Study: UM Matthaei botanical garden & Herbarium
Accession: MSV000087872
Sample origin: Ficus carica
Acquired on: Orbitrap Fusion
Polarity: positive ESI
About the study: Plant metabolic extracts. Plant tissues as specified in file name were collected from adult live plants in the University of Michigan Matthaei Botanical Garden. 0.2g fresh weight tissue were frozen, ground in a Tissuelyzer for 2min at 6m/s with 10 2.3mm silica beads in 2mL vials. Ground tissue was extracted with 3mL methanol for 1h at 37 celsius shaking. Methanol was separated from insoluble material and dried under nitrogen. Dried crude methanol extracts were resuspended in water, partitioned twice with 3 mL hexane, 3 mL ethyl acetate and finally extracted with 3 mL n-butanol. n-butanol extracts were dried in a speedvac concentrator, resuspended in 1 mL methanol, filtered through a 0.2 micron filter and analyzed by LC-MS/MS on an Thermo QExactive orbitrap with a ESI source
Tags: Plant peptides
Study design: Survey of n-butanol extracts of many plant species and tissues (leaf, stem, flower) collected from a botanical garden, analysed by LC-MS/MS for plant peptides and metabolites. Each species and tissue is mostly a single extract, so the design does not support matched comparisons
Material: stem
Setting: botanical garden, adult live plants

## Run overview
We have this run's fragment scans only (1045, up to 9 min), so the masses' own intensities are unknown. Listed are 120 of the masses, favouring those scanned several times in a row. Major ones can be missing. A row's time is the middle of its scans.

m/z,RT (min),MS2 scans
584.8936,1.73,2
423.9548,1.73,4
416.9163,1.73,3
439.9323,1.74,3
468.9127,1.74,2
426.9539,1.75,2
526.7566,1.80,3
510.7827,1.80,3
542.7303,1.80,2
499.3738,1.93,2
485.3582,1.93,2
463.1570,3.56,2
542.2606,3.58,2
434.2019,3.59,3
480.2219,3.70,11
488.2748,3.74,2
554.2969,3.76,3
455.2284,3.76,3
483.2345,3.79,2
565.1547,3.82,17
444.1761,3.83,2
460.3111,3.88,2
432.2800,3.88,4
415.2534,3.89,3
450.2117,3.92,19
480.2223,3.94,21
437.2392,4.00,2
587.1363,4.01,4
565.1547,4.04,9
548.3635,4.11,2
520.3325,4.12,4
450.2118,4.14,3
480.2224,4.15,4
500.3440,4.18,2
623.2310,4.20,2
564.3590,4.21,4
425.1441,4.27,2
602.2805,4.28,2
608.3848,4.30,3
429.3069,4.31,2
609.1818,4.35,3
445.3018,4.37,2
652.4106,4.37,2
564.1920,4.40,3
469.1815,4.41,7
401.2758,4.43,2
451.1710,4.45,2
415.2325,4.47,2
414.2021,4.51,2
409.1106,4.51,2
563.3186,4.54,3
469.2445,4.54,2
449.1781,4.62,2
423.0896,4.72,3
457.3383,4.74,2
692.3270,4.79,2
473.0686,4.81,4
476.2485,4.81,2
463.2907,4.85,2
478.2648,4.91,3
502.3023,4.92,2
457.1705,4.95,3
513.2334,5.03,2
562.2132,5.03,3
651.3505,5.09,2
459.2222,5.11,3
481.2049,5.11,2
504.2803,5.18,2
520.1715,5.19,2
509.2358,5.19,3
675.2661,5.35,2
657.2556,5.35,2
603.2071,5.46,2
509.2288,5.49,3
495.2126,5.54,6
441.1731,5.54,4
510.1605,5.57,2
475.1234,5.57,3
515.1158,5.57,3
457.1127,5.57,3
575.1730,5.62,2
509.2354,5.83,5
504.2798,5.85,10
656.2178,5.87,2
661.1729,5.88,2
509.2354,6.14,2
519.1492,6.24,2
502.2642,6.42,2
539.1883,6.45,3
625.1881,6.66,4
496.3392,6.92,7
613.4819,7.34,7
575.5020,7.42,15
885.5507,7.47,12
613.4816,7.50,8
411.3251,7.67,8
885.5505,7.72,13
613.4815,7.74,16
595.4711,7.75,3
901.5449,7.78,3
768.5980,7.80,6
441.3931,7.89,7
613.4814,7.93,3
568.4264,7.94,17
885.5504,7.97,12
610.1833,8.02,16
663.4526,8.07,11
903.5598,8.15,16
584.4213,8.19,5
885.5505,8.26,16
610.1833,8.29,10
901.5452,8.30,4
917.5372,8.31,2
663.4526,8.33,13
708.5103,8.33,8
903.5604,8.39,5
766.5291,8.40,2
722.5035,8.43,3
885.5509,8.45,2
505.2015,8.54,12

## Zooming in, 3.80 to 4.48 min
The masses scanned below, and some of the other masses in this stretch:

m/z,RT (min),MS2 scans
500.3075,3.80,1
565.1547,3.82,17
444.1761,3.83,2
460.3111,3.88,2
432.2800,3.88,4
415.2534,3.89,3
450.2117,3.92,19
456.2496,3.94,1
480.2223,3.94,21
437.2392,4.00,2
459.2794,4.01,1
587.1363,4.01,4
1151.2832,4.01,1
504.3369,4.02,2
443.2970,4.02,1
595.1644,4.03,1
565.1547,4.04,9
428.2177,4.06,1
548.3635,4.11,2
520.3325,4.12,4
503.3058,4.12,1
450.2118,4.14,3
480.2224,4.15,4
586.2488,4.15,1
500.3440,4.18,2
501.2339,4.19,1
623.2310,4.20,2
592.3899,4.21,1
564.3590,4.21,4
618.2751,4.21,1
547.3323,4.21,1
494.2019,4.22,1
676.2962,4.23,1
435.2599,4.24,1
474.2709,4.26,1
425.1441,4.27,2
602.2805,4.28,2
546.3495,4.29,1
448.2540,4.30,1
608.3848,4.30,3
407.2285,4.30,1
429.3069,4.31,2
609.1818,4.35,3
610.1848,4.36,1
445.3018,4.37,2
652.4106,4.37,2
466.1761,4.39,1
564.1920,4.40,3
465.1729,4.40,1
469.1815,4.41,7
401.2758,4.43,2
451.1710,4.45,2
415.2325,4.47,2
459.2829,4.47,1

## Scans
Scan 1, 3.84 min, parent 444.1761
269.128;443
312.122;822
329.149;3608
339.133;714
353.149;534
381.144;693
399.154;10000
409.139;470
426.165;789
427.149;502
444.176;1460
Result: C22H26N3O7+; most likely C22H25N3O7 as [M+H]+. No structure assigned. Class: Carboxylic acids and derivatives.
Ranked candidates for C22H25N3O7 [M+H]+:
- COC(=O)C1Cc2ccc(cc2)Oc2cc(ccc2O)CC(N)C(=O)NC(CO)C(=O)N1 (in silico) 12%
- something else 88%

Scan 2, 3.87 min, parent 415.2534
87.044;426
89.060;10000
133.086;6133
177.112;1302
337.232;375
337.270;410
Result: Fragments: 133.086 C6H13O3+, 89.060 C4H9O2+. Nonaethylene glycol, OCCOCCOCCOCCOCCOCCOCCOCCOCCO; C18H38O10, [M+H]+. No standard was run. Class: Organooxygen compounds.
Ranked candidates for C18H38O10 [M+H]+:
- Nonaethylene glycol, OCCOCCOCCOCCOCCOCCOCCOCCOCCO 92%
- something else 8%

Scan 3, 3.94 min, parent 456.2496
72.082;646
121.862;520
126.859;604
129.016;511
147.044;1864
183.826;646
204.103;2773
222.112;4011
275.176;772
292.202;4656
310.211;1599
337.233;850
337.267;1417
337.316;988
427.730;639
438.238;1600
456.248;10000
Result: C25H34N3O5+; most likely C25H33N3O5 as [M+H]+. No structure assigned.
Ranked candidates for C25H33N3O5 [M+H]+:
- O=C(C=Cc1ccc(O)cc1)NCCCNCCCCNC(=O)CCc1ccc(O)c(O)c1 (in silico) 13%
- something else 87%

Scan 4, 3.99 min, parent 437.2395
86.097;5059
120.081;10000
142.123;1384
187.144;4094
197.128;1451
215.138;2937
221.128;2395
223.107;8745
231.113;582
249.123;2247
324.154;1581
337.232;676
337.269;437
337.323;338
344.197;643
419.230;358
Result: C21H33N4O6+; most likely C21H32N4O6 as [M+H]+. No structure assigned. Class: Polypeptides.

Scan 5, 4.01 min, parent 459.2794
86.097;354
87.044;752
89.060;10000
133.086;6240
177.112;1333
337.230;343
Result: decaethylene glycol, OCCOCCOCCOCCOCCOCCOCCOCCOCCOCCO; C20H42O11, [M+H]+. No standard was run. Class: Organooxygen compounds.
Ranked candidates for C20H42O11 [M+H]+:
- decaethylene glycol, OCCOCCOCCOCCOCCOCCOCCOCCOCCOCCO 91%
- something else 9%

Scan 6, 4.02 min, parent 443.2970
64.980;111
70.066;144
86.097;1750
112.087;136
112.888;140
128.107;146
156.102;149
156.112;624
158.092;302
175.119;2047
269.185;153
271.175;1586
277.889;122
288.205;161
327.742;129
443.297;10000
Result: C20H39N6O5+; most likely C20H38N6O5 as [M+H]+. No structure assigned.

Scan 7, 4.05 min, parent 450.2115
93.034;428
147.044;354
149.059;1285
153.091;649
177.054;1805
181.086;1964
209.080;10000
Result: C23H32NO8+; most likely C23H28O8 as [M+NH4]+. No structure assigned.

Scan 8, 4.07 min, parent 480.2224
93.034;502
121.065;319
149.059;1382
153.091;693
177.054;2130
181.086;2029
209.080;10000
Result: Fragment formulas: 209.080 C11H13O4+, 177.054 C10H9O3+. C24H34NO9+; most likely C24H30O9 as [M+NH4]+. No structure assigned.

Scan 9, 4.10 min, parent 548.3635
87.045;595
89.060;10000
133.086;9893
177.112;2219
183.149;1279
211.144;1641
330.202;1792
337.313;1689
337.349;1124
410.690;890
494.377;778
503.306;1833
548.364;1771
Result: Assigned ions: 133.086 C6H13O3+, 89.060 C4H9O2+. C24H54NO12+; most likely C24H50O12 as [M+NH4]+. No structure assigned. Class: Organooxygen compounds.
Ranked candidates for C24H50O12 [M+NH4]+:
- CCOCCOCCOCCOCCOCCOCCOCCOCCOCCOCCOCCO (in silico) 13%
- something else 87%

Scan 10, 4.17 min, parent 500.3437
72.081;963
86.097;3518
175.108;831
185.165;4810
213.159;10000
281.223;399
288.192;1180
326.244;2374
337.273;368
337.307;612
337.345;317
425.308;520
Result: C24H46N5O6+; most likely C24H45N5O6 as [M+H]+. No structure assigned.
Ranked candidates for C24H45N5O6 [M+H]+:
- CC(C)CC(N)C(=O)NC(C(=O)NC(C(=O)NC(CC(C)C)C(=O)NCC(=O)O)C(C)C)C(C)C (in silico) 6%
- CCC(C)C(NC(=O)C(N)C(C)C)C(=O)NC(C(=O)NC(C(=O)NCC(=O)O)C(C)CC)C(C)C 4%
- something else 90%

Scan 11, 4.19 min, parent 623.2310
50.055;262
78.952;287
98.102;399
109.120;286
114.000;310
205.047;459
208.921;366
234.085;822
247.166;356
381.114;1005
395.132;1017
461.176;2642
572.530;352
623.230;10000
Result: C28H40NaO14+; most likely C28H40O14 as [M+Na]+. No structure assigned. Class: Lignan glycosides.
Ranked candidates for C28H40O14 [M+Na]+:
- COc1cc(CCCO)cc(OC)c1OC(CO)C(O)c1cc(OC)c(OC2OC(CO)C(O)C(O)C2O)c(OC)c1 (in silico) 16%
- something else 84%

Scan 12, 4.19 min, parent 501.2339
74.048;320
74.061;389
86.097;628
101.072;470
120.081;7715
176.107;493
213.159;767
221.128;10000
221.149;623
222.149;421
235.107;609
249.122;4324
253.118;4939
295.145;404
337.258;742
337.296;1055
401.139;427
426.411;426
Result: C25H33N4O7+; most likely C25H32N4O7 as [M+H]+. No structure assigned. Class: Polypeptides.
Ranked candidates for C25H32N4O7 [M+H]+:
- CC(O)C(N)C(=O)NC(Cc1ccccc1)C(=O)NC(Cc1ccccc1)C(=O)NC(CO)C(=O)O (in silico) 24%
- something else 76%

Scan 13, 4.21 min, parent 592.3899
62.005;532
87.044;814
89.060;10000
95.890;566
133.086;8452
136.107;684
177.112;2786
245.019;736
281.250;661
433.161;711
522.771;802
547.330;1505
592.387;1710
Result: C26H58NO13+; most likely C26H54O13 as [M+NH4]+. No structure assigned. Class: Organooxygen compounds.
Ranked candidates for C26H54O13 [M+NH4]+:
- CCOCCOCCOCCOCCOCCOCCOCCOCCOCCOCCOCCOCCO 43%
- OCCOCCOCCOCCOCCOCCCCOCCOCCOCCOCCOCCOCCO 5%
- something else 52%

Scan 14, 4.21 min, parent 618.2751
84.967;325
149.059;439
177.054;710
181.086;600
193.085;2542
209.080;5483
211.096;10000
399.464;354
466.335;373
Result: Comes out with scan 11, and the two masses fit one molecule, C28H40O14, as [M+Na]+ there and [M+NH4]+ here. That would make the ion C28H44NO14+.
Ranked candidates for C28H40O14 [M+NH4]+:
- COc1cc(C(OC2OC(CO)C(O)C(O)C2O)C(CO)Oc2c(OC)cc(CCCO)cc2OC)cc(OC)c1O (in silico) 6%
- COc1cc(CCCO)cc(OC)c1OC(CO)C(O)c1cc(OC)c(OC2OC(CO)C(O)C(O)C2O)c(OC)c1 (in silico) 4%
- COc1cc(C(O)C(COC2OC(CO)C(O)C(O)C2O)Oc2c(OC)cc(CCCO)cc2OC)cc(OC)c1O (in silico) 3%
- something else 87%

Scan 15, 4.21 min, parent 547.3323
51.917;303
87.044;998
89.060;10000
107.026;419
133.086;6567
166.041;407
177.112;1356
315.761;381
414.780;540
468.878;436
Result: Assigned ions: 177.112 C8H17O4+, 133.086 C6H13O3+, 89.060 C4H9O2+. [M+H]+ of C24H50O13, probably dodecaethylene glycol, OCCOCCOCCOCCOCCOCCOCCOCCOCCOCCOCCOCCO. Class: Organooxygen compounds.
Ranked candidates for C24H50O13 [M+H]+:
- dodecaethylene glycol, OCCOCCOCCOCCOCCOCCOCCOCCOCCOCCOCCOCCO 83%
- something else 17%

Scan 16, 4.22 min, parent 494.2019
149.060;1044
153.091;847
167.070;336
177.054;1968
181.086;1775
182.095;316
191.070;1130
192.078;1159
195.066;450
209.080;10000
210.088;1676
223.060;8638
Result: C24H32NO10+; most likely C24H28O10 as [M+NH4]+. No structure assigned.
Ranked candidates for C24H28O10 [M+NH4]+:
- COc1cc(C(=O)C(COC(C)=O)Oc2c(OC)cc(C)cc2OC)cc(OC)c1OC(C)=O 8%
- COc1cc(C(OC(C)=O)C(C)Oc2c(OC)cc(C=CC(=O)O)cc2OC)cc(OC)c1O (in silico) 4%
- something else 88%

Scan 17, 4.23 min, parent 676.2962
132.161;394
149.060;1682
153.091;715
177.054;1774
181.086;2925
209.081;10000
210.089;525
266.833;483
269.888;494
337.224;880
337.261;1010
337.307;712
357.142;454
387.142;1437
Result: C34H46NO13+; most likely C34H42O13 as [M+NH4]+. No structure assigned.

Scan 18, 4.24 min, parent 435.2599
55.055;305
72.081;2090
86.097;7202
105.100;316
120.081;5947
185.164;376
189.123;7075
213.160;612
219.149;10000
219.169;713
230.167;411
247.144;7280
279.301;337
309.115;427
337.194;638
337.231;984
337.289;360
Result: C22H35N4O5+; most likely C22H34N4O5 as [M+H]+. No structure assigned. Class: Polypeptides.

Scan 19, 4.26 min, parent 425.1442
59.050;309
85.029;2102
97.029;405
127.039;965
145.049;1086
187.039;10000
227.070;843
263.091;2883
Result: C20H25O10+; most likely C20H24O10 as [M+H]+. No structure assigned. Class: Coumarins and derivatives.
Ranked candidates for C20H24O10 [M+H]+:
- Apterin, CC(C)(OC1OC(CO)C(O)C(O)C1O)C1Oc2ccc3ccc(=O)oc3c2C1O 21%
- Smyrindioloside, CC(C)(OC1OC(CO)C(O)C(O)C1O)C1Oc2cc3oc(=O)ccc3cc2C1O 16%
- CC(C)(O)C1Oc2cc3oc(=O)ccc3cc2C1OC1OC(CO)C(O)C(O)C1O 15%
- CC(C)(O)C1Oc2ccc3ccc(=O)oc3c2C1OC1OC(CO)C(O)C(O)C1O (in silico) 3%
- something else 45%

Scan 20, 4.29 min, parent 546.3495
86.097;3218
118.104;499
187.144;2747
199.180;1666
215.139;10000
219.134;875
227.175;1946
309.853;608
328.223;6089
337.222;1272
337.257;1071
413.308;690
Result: Assigned ions: 328.223 C16H30N3O4+, 215.139 C10H19N2O3+, 187.144 C9H19N2O2+, 86.097 C5H12N+. Best ion formula, uncertain: C25H48N5O8+. Class: Carboxylic acids and derivatives.

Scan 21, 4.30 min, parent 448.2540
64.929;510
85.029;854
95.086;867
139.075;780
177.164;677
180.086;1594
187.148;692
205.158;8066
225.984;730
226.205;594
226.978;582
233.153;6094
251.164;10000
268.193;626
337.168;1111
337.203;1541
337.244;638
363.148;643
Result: Peaks explained: 251.164 C15H23O3+, 205.158 C14H21O+. C21H38NO9+; most likely C21H34O9 as [M+NH4]+. No structure assigned.

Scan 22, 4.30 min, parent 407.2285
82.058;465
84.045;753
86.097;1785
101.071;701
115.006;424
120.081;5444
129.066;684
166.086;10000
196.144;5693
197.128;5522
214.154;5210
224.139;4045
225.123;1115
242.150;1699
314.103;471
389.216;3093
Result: [M+H]+ of C20H30N4O5; a weak lead is Gln-Ile-Phe, CCC(C)C(NC(=O)C(N)CCC(N)=O)C(=O)NC(Cc1ccccc1)C(=O)O or something close to it. Class: Polypeptides.
Ranked candidates for C20H30N4O5 [M+H]+:
- Gln-Ile-Phe, CCC(C)C(NC(=O)C(N)CCC(N)=O)C(=O)NC(Cc1ccccc1)C(=O)O 25%
- Gln-Leu-Phe, CC(C)CC(NC(=O)C(N)CCC(N)=O)C(=O)NC(Cc1ccccc1)C(=O)O 8%
- something else 67%

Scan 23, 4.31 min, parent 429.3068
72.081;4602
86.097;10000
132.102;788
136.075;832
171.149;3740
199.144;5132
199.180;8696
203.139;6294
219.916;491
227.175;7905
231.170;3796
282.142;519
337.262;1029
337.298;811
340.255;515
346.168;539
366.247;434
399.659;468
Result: C21H41N4O5+; most likely C21H40N4O5 as [M+H]+. No structure assigned.

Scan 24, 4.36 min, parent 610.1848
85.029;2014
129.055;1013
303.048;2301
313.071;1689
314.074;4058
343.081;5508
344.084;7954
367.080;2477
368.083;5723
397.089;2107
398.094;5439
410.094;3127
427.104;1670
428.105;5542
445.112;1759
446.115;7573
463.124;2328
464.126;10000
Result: Best ion formula, uncertain: C28H33O15+. What was isolated is the M+1 isotope of that ion.

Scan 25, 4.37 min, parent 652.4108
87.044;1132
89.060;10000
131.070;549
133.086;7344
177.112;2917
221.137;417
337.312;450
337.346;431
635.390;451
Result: C28H58O15, [M+NH4]+: HO-PEG14-OH or an isomer (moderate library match). OCCOCCOCCOCCOCCOCCOCCOCCOCCOCCOCCOCCOCCOCCO

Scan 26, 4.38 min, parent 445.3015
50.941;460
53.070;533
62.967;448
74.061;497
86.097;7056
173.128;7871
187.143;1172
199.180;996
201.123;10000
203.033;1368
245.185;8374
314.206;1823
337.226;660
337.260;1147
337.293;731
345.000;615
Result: C21H41N4O6+; most likely C21H40N4O6 as [M+H]+. No structure assigned.

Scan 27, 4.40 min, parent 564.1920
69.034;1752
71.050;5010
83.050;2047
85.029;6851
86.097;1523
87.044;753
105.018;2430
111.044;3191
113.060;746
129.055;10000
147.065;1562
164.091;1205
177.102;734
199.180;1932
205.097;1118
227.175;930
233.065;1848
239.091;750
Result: Peaks explained: 129.055 C6H9O3+, 85.029 C4H5O2+, 71.050 C4H7O+. C23H34NO15+; most likely C23H30O15 as [M+NH4]+. No structure assigned.

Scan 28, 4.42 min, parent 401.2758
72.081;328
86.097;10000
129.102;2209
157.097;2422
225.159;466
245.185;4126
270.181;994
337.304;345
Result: C19H37N4O5+; most likely C19H36N4O5 as [M+H]+. No structure assigned.

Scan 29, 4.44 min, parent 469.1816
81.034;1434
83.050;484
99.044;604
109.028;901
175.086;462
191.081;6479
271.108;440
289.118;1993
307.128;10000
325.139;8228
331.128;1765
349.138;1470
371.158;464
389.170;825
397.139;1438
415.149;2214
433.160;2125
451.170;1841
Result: Best ion formula, uncertain: C21H29N2O10+.

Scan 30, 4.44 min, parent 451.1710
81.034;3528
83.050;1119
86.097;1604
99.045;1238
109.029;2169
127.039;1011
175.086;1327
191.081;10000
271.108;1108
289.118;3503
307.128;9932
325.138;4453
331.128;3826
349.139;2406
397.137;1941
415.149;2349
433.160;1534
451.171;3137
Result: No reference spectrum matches. Candidate ion formulas, none certain: C21H27N2O9+, score 0.79. If right, neutral C21H26N2O9, [M+H]+. Under C21H27N2O9+: assigned product ions: 331.128 C17H19N2O5+, 325.138 C15H21N2O6+, 307.128 C15H19N2O5+, 191.081 C10H11N2O2+. Mass differences fit H2O to 433.160, 2 H2O to 415.149, C6H10O5 to 289.118, C6H12O6 to 271.108.

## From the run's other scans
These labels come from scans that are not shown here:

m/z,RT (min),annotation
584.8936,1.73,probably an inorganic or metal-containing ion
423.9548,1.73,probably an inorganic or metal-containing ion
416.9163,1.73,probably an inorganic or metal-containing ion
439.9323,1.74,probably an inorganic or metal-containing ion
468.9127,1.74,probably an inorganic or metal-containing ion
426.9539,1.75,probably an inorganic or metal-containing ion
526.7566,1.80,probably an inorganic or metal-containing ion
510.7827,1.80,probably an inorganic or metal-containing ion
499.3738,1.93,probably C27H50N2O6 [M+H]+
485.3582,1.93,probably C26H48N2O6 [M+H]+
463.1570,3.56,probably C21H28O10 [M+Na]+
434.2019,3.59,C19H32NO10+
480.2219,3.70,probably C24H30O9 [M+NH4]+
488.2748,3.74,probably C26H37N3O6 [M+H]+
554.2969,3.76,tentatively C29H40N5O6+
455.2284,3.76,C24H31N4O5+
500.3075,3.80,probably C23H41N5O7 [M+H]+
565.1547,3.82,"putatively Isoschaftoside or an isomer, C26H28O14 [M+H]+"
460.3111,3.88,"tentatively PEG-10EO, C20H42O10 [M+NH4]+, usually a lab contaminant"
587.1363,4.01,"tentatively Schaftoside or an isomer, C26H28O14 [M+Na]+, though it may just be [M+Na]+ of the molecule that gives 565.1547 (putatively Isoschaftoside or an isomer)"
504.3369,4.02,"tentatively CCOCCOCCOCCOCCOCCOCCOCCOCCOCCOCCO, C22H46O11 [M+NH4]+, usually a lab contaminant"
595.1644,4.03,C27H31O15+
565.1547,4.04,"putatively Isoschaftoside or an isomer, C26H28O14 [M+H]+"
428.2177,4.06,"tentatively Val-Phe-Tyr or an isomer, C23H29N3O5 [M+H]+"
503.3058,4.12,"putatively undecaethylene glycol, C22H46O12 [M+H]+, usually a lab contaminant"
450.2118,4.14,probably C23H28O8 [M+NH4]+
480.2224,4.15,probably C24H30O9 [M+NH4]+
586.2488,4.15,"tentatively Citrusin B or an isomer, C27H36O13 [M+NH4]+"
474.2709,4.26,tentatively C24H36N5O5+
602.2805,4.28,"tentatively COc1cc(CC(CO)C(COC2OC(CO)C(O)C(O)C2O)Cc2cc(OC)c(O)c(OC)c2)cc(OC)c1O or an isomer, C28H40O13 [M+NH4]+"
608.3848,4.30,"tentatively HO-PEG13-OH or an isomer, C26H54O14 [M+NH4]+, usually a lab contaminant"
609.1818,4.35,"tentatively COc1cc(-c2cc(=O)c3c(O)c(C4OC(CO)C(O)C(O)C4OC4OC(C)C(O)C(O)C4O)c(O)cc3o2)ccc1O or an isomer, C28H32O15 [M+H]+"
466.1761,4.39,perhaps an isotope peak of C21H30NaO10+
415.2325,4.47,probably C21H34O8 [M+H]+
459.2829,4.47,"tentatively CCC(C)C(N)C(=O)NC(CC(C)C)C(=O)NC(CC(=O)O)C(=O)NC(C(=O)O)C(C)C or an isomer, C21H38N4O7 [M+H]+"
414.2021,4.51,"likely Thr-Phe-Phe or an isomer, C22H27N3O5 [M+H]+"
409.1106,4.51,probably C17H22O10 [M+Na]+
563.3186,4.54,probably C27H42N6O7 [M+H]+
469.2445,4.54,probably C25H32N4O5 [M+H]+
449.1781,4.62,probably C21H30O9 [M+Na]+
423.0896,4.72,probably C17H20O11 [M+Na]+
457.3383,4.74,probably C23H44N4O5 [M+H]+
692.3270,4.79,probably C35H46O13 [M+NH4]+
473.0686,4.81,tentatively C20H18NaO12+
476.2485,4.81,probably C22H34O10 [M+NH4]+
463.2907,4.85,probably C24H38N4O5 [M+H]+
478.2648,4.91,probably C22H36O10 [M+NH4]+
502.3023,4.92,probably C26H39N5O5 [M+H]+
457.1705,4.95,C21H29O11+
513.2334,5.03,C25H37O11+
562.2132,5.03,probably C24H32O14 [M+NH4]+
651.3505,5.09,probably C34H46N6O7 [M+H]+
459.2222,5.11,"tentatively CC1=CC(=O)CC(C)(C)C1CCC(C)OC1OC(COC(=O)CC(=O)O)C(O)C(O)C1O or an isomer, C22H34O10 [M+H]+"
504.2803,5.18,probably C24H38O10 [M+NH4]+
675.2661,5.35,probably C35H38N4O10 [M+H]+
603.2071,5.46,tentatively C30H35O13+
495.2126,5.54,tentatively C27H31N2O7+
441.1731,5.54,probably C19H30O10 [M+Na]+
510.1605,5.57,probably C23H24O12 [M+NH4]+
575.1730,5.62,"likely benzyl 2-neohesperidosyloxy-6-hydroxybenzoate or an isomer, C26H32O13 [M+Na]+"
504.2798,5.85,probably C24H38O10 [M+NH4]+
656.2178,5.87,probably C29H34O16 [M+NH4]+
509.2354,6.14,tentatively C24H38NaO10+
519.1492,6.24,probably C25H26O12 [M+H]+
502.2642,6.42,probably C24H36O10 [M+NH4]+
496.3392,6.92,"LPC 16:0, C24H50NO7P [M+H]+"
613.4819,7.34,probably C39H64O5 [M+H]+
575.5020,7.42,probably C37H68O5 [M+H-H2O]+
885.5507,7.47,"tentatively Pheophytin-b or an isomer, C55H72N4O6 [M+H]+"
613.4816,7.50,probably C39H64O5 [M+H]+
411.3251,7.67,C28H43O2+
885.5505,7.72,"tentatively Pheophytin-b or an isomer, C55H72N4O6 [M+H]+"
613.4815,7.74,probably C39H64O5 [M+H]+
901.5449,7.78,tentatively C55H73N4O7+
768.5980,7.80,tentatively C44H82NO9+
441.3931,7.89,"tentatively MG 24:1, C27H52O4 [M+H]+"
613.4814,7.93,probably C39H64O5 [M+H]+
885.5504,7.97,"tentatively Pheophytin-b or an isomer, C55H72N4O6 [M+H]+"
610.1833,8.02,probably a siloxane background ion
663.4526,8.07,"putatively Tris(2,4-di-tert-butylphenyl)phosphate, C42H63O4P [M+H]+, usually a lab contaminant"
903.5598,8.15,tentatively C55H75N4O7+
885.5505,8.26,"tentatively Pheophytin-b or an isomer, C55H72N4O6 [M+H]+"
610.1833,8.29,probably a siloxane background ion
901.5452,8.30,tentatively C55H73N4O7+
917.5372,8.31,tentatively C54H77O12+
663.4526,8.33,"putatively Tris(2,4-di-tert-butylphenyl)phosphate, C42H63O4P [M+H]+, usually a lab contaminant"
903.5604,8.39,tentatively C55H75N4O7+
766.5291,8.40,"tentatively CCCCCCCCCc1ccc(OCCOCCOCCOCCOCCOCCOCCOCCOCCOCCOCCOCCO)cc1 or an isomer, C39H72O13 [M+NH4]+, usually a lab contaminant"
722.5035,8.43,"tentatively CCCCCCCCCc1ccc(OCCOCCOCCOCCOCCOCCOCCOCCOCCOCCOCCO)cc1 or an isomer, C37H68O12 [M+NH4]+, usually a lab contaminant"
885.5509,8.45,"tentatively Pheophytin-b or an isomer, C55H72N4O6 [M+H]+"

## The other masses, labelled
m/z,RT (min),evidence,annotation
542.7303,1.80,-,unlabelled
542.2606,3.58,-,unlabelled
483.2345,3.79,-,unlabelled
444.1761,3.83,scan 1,probably C22H25N3O7 [M+H]+
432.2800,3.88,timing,"probably [M+NH4]+ of the molecule that gives 415.2534 (Nonaethylene glycol), usually a lab contaminant"
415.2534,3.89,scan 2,"Nonaethylene glycol, C18H38O10 [M+H]+, usually a lab contaminant"
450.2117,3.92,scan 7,probably C23H28O8 [M+NH4]+
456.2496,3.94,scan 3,probably C25H33N3O5 [M+H]+
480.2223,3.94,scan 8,probably C24H30O9 [M+NH4]+
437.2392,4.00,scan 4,probably C21H32N4O6 [M+H]+
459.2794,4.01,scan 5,"decaethylene glycol, C20H42O11 [M+H]+, usually a lab contaminant"
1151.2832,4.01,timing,probably [2M+Na]+ of the molecule that gives 565.1547 (putatively Isoschaftoside or an isomer)
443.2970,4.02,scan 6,probably C20H38N6O5 [M+H]+
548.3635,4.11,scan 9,"probably C24H50O12 [M+NH4]+, in a PEG-type series, so probably a contaminant"
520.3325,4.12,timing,"probably [M+NH4]+ of the molecule that gives 503.3058 (putatively undecaethylene glycol), usually a lab contaminant"
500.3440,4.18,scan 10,probably C24H45N5O6 [M+H]+
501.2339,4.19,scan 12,probably C25H32N4O7 [M+H]+
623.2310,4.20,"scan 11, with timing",probably [M+Na]+ of the molecule that gives 618.2751 (C28H40O14)
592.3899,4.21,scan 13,"probably C26H54O13 [M+NH4]+, in a PEG-type series, so probably a contaminant"
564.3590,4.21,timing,"probably [M+NH4]+ of the molecule that gives 547.3323 (likely dodecaethylene glycol), usually a lab contaminant"
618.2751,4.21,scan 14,probably C28H40O14 [M+NH4]+
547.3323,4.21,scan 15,"likely dodecaethylene glycol, C24H50O13 [M+H]+, usually a lab contaminant"
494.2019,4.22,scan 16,probably C24H28O10 [M+NH4]+
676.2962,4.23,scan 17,probably C34H42O13 [M+NH4]+
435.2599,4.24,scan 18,probably C22H34N4O5 [M+H]+
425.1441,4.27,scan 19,probably C20H24O10 [M+H]+
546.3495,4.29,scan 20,tentatively C25H48N5O8+
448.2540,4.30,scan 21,probably C21H34O9 [M+NH4]+
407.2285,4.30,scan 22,"tentatively Gln-Ile-Phe or an isomer, C20H30N4O5 [M+H]+"
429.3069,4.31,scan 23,probably C21H40N4O5 [M+H]+
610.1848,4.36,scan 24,perhaps an isotope peak of C28H33O15+
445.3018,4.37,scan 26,probably C21H40N4O6 [M+H]+
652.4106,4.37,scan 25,"tentatively HO-PEG14-OH or an isomer, C28H58O15 [M+NH4]+, usually a lab contaminant"
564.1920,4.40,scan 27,probably C23H30O15 [M+NH4]+
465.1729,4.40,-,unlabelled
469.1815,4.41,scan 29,tentatively C21H29N2O10+
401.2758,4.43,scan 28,probably C19H36N4O5 [M+H]+
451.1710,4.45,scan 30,unlabelled
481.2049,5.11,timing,probably [M+Na]+ of the molecule that gives 459.2222 (C22H34O10)
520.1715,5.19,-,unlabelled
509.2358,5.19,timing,probably [M+Na]+ of the molecule that gives 504.2803 (C24H38O10)
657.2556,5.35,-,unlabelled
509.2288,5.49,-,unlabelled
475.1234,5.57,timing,probably [M+H-H2O]+ of the molecule that gives 510.1605 (C23H24O12)
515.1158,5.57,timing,probably [M+Na]+ of the molecule that gives 510.1605 (C23H24O12)
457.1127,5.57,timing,probably [M+H-2H2O]+ of the molecule that gives 510.1605 (C23H24O12)
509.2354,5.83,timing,probably [M+Na]+ of the molecule that gives 504.2798 (C24H38O10)
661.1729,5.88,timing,probably [M+Na]+ of the molecule that gives 656.2178 (C29H34O16)
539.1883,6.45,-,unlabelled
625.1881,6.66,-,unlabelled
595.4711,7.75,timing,probably [M+H-H2O]+ of the molecule that gives 613.4815 (C39H64O5)
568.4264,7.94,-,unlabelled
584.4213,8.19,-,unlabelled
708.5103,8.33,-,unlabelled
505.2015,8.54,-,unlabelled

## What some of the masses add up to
- At 3.89 min, 2 masses probably come from one molecule, Nonaethylene glycol (C18H38O10), usually a lab contaminant: 415.2534 [M+H]+ and 432.2800 [M+NH4]+.
- At 4.04 min, 2 masses probably come from one molecule, putatively Isoschaftoside or an isomer (C26H28O14): 565.1547 [M+H]+ and 1151.2832 [2M+Na]+.
- At 4.12 min, 2 masses probably come from one molecule, putatively undecaethylene glycol (C22H46O12), usually a lab contaminant: 503.3058 [M+H]+ and 520.3325 [M+NH4]+.
- At 4.21 min, 2 masses probably come from one molecule, C28H40O14: 618.2751 [M+NH4]+ and 623.2310 [M+Na]+.
- At 4.21 min, 2 masses probably come from one molecule, likely dodecaethylene glycol (C24H50O13), usually a lab contaminant: 547.3323 [M+H]+ and 564.3590 [M+NH4]+.
- At 5.11 min, 2 masses probably come from one molecule, tentatively CC1=CC(=O)CC(C)(C)C1CCC(C)OC1OC(COC(=O)CC(=O)O)C(O)C(O)C1O or an isomer (C22H34O10): 459.2222 [M+H]+ and 481.2049 [M+Na]+.
- At 5.18 min, 2 masses probably come from one molecule, C24H38O10: 504.2803 [M+NH4]+ and 509.2358 [M+Na]+.
- At 5.57 min, 4 masses probably come from one molecule, C23H24O12: 510.1605 [M+NH4]+, 515.1158 [M+Na]+, 475.1234 [M+H-H2O]+ and 457.1127 [M+H-2H2O]+.
- At 5.85 min, 2 masses probably come from one molecule, C24H38O10: 504.2798 [M+NH4]+ and 509.2354 [M+Na]+.
- At 5.87 min, 2 masses probably come from one molecule, C29H34O16: 656.2178 [M+NH4]+ and 661.1729 [M+Na]+.
- At 7.74 min, 2 masses probably come from one molecule, C39H64O5: 613.4815 [M+H]+ and 595.4711 [M+H-H2O]+.